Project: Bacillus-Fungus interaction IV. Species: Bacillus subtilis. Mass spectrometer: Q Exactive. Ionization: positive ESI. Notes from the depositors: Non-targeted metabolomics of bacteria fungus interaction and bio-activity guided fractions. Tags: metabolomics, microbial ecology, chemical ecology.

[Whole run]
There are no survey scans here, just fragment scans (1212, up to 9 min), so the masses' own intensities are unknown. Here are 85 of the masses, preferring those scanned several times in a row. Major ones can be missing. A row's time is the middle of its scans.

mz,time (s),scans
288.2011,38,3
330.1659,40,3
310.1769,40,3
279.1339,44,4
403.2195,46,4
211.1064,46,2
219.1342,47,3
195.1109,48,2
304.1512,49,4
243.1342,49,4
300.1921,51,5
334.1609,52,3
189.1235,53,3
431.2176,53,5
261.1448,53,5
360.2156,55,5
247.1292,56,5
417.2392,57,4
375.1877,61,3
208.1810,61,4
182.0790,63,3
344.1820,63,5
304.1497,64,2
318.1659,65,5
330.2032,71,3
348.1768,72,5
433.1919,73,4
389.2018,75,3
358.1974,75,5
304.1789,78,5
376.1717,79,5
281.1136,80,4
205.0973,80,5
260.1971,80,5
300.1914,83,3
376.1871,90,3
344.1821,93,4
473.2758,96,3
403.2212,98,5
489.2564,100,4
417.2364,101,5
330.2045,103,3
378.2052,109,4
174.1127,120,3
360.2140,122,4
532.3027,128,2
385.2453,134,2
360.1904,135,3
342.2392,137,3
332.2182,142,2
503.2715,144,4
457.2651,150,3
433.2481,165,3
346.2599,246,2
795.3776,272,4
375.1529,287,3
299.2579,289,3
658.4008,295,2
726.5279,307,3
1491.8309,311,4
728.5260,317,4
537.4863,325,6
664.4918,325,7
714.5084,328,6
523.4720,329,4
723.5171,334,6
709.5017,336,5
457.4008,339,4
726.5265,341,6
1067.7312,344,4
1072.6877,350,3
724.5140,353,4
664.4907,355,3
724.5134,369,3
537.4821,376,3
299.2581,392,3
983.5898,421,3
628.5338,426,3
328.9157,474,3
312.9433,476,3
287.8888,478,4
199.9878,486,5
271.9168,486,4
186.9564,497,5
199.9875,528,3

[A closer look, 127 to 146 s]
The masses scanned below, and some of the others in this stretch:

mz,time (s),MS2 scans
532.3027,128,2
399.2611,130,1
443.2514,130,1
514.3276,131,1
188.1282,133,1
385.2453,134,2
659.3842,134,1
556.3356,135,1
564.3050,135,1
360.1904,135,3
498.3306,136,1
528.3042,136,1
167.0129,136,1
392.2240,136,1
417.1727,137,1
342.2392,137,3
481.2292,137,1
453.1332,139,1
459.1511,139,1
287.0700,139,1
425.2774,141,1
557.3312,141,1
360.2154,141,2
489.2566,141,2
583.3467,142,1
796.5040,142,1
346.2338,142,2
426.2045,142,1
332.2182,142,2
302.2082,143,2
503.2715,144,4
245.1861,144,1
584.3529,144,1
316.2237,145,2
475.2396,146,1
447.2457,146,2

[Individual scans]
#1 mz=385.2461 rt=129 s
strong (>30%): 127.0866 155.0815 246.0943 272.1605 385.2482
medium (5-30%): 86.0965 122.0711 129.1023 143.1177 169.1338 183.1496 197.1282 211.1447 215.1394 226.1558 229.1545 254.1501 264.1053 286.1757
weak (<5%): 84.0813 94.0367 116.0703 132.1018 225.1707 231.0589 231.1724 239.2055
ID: Likely formula C18H32N4O5 ([M+H]+, ion C18H33N4O5+). Class: Polypeptides.
Annotated peaks: 385.2482 precursor | 286.1757 C13H24N3O4+ loss of C5H9NO | 272.1605 C12H22N3O4+ loss of C6H11NO | 254.1501 C12H20N3O3+ loss of C6H13NO2 | 229.1545 C11H21N2O3+ loss of C7H12N2O2 | 226.1558 C11H20N3O2+ loss of C7H13NO3 | 225.1707 C11H21N4O+ loss of C7H12O4 | 215.1394 C10H19N2O3+ loss of C8H14N2O2 | 211.1447 C11H19N2O2+ loss of C7H14N2O3 | 197.1282 C10H17N2O2+ loss of C8H16N2O3 | 183.1496 C10H19N2O+ | 169.1338 C9H17N2O+ | 155.0815 C7H11N2O2+ | 143.1177 C7H15N2O+ | 132.1018 C6H14NO2+ | 129.1023 C6H13N2O+ | 127.0866 C6H11N2O+ | 122.0711 C6H8N3+ | 86.0965 C5H12N+

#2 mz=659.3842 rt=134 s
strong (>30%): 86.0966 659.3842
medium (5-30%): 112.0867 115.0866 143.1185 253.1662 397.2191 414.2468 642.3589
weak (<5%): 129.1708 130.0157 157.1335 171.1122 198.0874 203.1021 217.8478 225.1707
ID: Likely formula C27H50N10O9 ([M+H]+, ion C27H51N10O9+).
Annotated peaks: 659.3842 precursor | 642.3589 C27H48N9O9+ loss of NH3 | 414.2468 C17H32N7O5+ | 253.1662 C12H21N4O2+ | 225.1707 C11H21N4O+ | 203.1021 C8H15N2O4+ | 198.0874 C8H12N3O3+ | 171.1122 C8H15N2O2+ | 157.1335 C8H17N2O+ | 143.1185 C7H15N2O+ | 115.0866 C5H11N2O+ | 112.0867 C5H10N3+ | 86.0966 C5H12N+

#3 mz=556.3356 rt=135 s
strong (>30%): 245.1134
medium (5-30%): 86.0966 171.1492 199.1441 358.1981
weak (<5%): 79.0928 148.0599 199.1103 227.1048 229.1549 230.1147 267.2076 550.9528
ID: Likely formula C26H45N5O8 ([M+H]+, ion C26H46N5O8+).
Annotated peaks: 358.1981 C16H28N3O6+ loss of C10H18N2O2 | 245.1134 C10H17N2O5+ | 199.1441 C10H19N2O2+ | 171.1492 C9H19N2O+ | 86.0966 C5H12N+

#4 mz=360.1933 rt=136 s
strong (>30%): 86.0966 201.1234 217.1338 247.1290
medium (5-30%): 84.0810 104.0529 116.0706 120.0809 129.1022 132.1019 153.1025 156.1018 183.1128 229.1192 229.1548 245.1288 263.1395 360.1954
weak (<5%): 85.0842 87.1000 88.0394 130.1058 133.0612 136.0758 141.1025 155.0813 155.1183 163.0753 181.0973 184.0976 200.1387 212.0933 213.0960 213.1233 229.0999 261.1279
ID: Tentatively Pro-Phe-Pro, O=C(NC(Cc1ccccc1)C(=O)N1CCCC1C(=O)O)C1CCCN1 or a related isomer (C19H25N3O4, [M+H]+). A better scan would help confirm this.
Annotated peaks: 360.1954 precursor | 263.1395 C14H19N2O3+ loss of C5H7NO | 245.1288 C14H17N2O2+ loss of C5H9NO2 | 229.1548 C11H21N2O3+ loss of C8H5NO | 229.1192 C10H17N2O4+ loss of C9H9N | 217.1338 C13H17N2O+ loss of C6H9NO3 | 201.1234 C9H17N2O3+ loss of C10H9NO | 183.1128 C9H15N2O2+ loss of C10H11NO2 | 156.1018 C8H14NO2+ | 153.1025 C8H13N2O+ | 141.1025 C7H13N2O+ | 132.1019 C6H14NO2+ | 129.1022 C6H13N2O+ | 120.0809 C8H10N+ | 116.0706 C5H10NO2+ | 86.0966 C5H12N+ | 84.0810 C5H10N+
Candidates for C19H25N3O4 [M+H]+, with the chance of each: Pro-Phe-Pro, O=C(NC(Cc1ccccc1)C(=O)N1CCCC1C(=O)O)C1CCCN1: 0.36 | other: 0.64

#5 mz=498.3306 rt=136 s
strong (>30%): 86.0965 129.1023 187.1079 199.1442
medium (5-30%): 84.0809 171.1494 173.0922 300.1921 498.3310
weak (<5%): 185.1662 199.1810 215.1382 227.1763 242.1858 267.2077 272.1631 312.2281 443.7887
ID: Low-mass fragments fit 173.0922 C7H13N2O3+, 171.1494 C9H19N2O+, 129.1023 C6H13N2O+, 86.0965 C5H12N+, 84.0809 C5H10N+.

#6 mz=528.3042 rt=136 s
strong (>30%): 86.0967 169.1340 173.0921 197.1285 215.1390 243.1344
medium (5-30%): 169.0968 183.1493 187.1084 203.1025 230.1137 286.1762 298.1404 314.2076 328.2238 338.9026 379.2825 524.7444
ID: Likely formula C24H41N5O8 ([M+H]+, ion C24H42N5O8+).
Annotated peaks: 328.2238 C16H30N3O4+ | 314.2076 C15H28N3O4+ | 298.1404 C13H20N3O5+ | 286.1762 C13H24N3O4+ | 243.1344 C11H19N2O4+ | 230.1137 C9H16N3O4+ | 215.1390 C10H19N2O3+ | 203.1025 C8H15N2O4+ | 197.1285 C10H17N2O2+ | 187.1084 C8H15N2O3+ | 183.1493 C10H19N2O+ | 173.0921 C7H13N2O3+ | 169.1340 C9H17N2O+ | 169.0968 C8H13N2O2+ | 86.0967 C5H12N+

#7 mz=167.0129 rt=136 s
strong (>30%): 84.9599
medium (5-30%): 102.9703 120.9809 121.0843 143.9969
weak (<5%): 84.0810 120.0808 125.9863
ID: Likely inorganic or metal-containing ion.

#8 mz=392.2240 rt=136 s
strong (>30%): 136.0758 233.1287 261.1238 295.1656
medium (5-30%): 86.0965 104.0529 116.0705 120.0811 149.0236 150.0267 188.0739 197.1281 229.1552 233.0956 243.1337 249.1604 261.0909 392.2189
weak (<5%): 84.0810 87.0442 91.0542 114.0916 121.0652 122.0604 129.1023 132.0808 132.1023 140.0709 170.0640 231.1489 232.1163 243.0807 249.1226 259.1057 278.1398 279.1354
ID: Low-mass fragments fit 136.0758 C8H10NO+, 120.0811 C8H10N+, 116.0705 C5H10NO2+, 86.0965 C5H12N+.

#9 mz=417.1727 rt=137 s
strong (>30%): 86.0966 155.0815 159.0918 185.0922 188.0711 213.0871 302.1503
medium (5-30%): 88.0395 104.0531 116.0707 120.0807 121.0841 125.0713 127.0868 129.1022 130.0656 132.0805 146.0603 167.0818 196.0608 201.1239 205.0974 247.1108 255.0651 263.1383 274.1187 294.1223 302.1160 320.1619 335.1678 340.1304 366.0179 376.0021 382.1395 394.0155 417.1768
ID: Low-mass fragments fit 167.0818 C8H11N2O2+, 159.0918 C10H11N2+, 155.0815 C7H11N2O2+, 132.0805 C9H10N+, 130.0656 C9H8N+, 129.1022 C6H13N2O+, 127.0868 C6H11N2O+, 125.0713 C6H9N2O+, 120.0807 C8H10N+, 116.0707 C5H10NO2+, 88.0395 C3H6NO2+, 86.0966 C5H12N+.

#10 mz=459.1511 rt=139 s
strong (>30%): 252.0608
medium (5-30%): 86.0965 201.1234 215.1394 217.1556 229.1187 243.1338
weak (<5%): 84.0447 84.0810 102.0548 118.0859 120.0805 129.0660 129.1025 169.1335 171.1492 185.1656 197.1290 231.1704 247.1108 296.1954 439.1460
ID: Low-mass fragments fit 86.0965 C5H12N+. Tentative formulas, best first: C21H23N4O8+ 0.32.

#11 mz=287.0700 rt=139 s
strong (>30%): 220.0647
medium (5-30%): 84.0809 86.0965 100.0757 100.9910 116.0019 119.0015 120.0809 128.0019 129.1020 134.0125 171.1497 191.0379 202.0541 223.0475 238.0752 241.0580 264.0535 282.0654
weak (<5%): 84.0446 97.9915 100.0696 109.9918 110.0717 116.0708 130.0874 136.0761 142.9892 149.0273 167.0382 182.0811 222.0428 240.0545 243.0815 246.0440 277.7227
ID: Low-mass fragments fit 129.1020 C6H13N2O+, 120.0809 C8H10N+, 100.0757 C5H10NO+, 86.0965 C5H12N+, 84.0809 C5H10N+.

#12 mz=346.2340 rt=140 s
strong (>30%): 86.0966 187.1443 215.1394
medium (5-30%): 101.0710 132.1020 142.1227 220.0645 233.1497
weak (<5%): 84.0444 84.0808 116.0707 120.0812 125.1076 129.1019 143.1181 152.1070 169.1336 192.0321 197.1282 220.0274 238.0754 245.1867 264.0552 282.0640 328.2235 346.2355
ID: Likely formula C16H31N3O5 ([M+H]+, ion C16H32N3O5+). Class: Polypeptides.
Annotated peaks: 346.2355 precursor | 233.1497 C10H21N2O4+ loss of C6H11NO | 215.1394 C10H19N2O3+ loss of C6H13NO2 | 187.1443 C9H19N2O2+ loss of C7H13NO3 | 142.1227 C8H16NO+ | 132.1020 C6H14NO2+ | 101.0710 C4H9N2O+ | 86.0966 C5H12N+
Candidates for C16H31N3O5 [M+H]+, with the chance of each: Thr-Ile-Ile, CCC(C)C(NC(=O)C(NC(=O)C(N)C(C)O)C(C)CC)C(=O)O: 0.13 | Thr-Ile-Leu, CCC(C)C(NC(=O)C(N)C(C)O)C(=O)NC(CC(C)C)C(=O)O: 0.07 | Thr-Leu-Ile, CCC(C)C(NC(=O)C(CC(C)C)NC(=O)C(N)C(C)O)C(=O)O: 0.05 | other: 0.75

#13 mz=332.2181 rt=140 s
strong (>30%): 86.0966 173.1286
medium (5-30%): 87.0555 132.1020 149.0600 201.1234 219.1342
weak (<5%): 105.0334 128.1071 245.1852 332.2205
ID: Likely formula C15H29N3O5 ([M+H]+, ion C15H30N3O5+).
Annotated peaks: 332.2205 precursor | 219.1342 C9H19N2O4+ loss of C6H11NO | 201.1234 C9H17N2O3+ loss of C6H13NO2 | 173.1286 C8H17N2O2+ loss of C7H13NO3 | 149.0600 C9H9O2+ | 132.1020 C6H14NO2+ | 128.1071 C7H14NO+ | 87.0555 C3H7N2O+ | 86.0966 C5H12N+
Candidates for C15H29N3O5 [M+H]+, with the chance of each: Ser-Ile-Ile, CCC(C)C(NC(=O)C(NC(=O)C(N)CO)C(C)CC)C(=O)O: 0.16 | Ser-Ile-Leu, CCC(C)C(NC(=O)C(N)CO)C(=O)NC(CC(C)C)C(=O)O: 0.10 | Ser-Leu-Leu, CC(C)CC(NC(=O)C(CC(C)C)NC(=O)C(N)CO)C(=O)O: 0.04 | Ser-Leu-Ile, CCC(C)C(NC(=O)C(CC(C)C)NC(=O)C(N)CO)C(=O)O: 0.04 | other: 0.66

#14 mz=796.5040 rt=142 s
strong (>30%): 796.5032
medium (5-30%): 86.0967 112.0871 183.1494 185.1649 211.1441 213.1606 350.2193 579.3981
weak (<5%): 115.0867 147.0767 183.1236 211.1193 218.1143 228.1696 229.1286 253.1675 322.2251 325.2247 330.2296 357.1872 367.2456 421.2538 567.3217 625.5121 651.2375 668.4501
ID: Likely formula C36H65N11O9 ([M+H]+, ion C36H66N11O9+).
Annotated peaks: 796.5032 precursor | 567.3217 C20H43N10O9+ | 350.2193 C17H28N5O3+ | 330.2296 C18H28N5O+ | 325.2247 C16H29N4O3+ | 253.1675 C14H23NO3+• | 213.1606 C11H21N2O2+ | 211.1441 C11H19N2O2+ | 211.1193 C9H15N4O2+ | 185.1649 C10H21N2O+ | 183.1494 C10H19N2O+ | 183.1236 C8H15N4O+ | 147.0767 C5H11N2O3+ | 115.0867 C5H11N2O+ | 112.0871 C5H10N3+ | 86.0967 C5H12N+

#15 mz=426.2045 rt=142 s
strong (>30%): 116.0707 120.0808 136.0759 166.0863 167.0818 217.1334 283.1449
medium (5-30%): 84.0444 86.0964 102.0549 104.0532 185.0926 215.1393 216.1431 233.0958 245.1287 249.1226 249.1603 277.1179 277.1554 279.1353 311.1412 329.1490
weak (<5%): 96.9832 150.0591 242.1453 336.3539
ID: Tentatively Phe-Tyr-Pro, NC(Cc1ccccc1)C(=O)NC(Cc1ccc(O)cc1)C(=O)N1CCCC1C(=O)O or a related isomer (C23H27N3O5, [M+H]+).
Annotated peaks: 329.1490 C18H21N2O4+ loss of C5H7NO | 283.1449 C17H19N2O2+ loss of C6H9NO3 | 279.1353 C14H19N2O4+ loss of C9H9NO | 277.1554 C15H21N2O3+ loss of C8H7NO2 | 277.1179 C14H17N2O4+ loss of C9H11NO | 249.1603 C14H21N2O2+ loss of C9H7NO3 | 249.1226 C13H17N2O3+ loss of C10H11NO2 | 245.1287 C14H17N2O2+ loss of C9H11NO3 | 233.0958 C17H13O+ loss of C6H15N3O4 | 217.1334 C13H17N2O+ | 215.1393 C10H19N2O3+ | 185.0926 C8H13N2O3+ | 167.0818 C8H11N2O2+ | 166.0863 C9H12NO2+ | 136.0759 C8H10NO+ | 120.0808 C8H10N+ | 116.0707 C5H10NO2+ | 102.0549 C4H8NO2+ | 86.0964 C5H12N+ | 84.0444 C4H6NO+

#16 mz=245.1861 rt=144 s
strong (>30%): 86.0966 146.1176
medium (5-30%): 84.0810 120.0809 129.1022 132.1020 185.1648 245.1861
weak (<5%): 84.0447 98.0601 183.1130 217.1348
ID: Formula C12H24N2O3, ion [M+H]+. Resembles H-Leu-Ile-OH (CCC(C)C(NC(=O)C(N)CC(C)C)C(=O)O) but not peak for peak; possibly an isomer.
Annotated peaks: 245.1861 precursor | 185.1648 C10H21N2O+ loss of C2H4O2 | 146.1176 C7H16NO2+ loss of C5H9NO | 132.1020 C6H14NO2+ loss of C6H11NO | 129.1022 C6H13N2O+ loss of C6H12O2 | 120.0809 C8H10N+ | 86.0966 C5H12N+ loss of C7H13NO3 | 84.0810 C5H10N+ loss of C7H15NO3

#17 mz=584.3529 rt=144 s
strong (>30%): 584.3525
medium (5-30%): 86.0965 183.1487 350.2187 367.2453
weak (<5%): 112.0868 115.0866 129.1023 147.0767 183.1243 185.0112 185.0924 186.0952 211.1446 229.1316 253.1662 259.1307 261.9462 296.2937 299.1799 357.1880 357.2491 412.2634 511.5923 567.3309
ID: Low-mass fragments fit 147.0767 C5H11N2O3+, 129.1023 C6H13N2O+, 115.0866 C5H11N2O+, 112.0868 C5H10N3+, 86.0965 C5H12N+.

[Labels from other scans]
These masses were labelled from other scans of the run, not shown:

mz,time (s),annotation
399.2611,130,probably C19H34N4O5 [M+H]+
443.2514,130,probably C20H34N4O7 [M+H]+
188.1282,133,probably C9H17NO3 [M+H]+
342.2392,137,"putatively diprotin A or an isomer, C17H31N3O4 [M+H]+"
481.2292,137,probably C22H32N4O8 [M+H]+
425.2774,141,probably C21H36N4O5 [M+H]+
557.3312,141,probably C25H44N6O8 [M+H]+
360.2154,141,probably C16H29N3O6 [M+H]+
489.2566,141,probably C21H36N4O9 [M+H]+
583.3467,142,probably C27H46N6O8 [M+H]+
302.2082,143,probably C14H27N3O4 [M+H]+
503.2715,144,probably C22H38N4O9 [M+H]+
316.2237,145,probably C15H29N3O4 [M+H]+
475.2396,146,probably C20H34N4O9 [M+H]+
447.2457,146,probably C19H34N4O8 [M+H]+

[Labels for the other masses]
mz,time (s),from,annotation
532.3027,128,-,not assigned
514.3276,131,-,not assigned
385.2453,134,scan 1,probably C18H32N4O5 [M+H]+
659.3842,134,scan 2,probably C27H50N10O9 [M+H]+
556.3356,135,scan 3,probably C26H45N5O8 [M+H]+
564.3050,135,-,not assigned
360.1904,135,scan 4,"tentatively Pro-Phe-Pro or an isomer, C19H25N3O4 [M+H]+"
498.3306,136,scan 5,not assigned
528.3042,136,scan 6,probably C24H41N5O8 [M+H]+
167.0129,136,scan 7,probably an inorganic or metal-containing ion
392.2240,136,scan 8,not assigned
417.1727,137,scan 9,not assigned
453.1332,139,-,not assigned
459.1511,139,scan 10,not assigned
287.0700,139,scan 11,not assigned
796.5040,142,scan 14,probably C36H65N11O9 [M+H]+
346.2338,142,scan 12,probably C16H31N3O5 [M+H]+
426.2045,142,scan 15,"tentatively Phe-Tyr-Pro or an isomer, C23H27N3O5 [M+H]+"
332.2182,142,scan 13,probably C15H29N3O5 [M+H]+
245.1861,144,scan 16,"tentatively H-Leu-Ile-OH or an isomer, C12H24N2O3 [M+H]+"
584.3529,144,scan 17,not assigned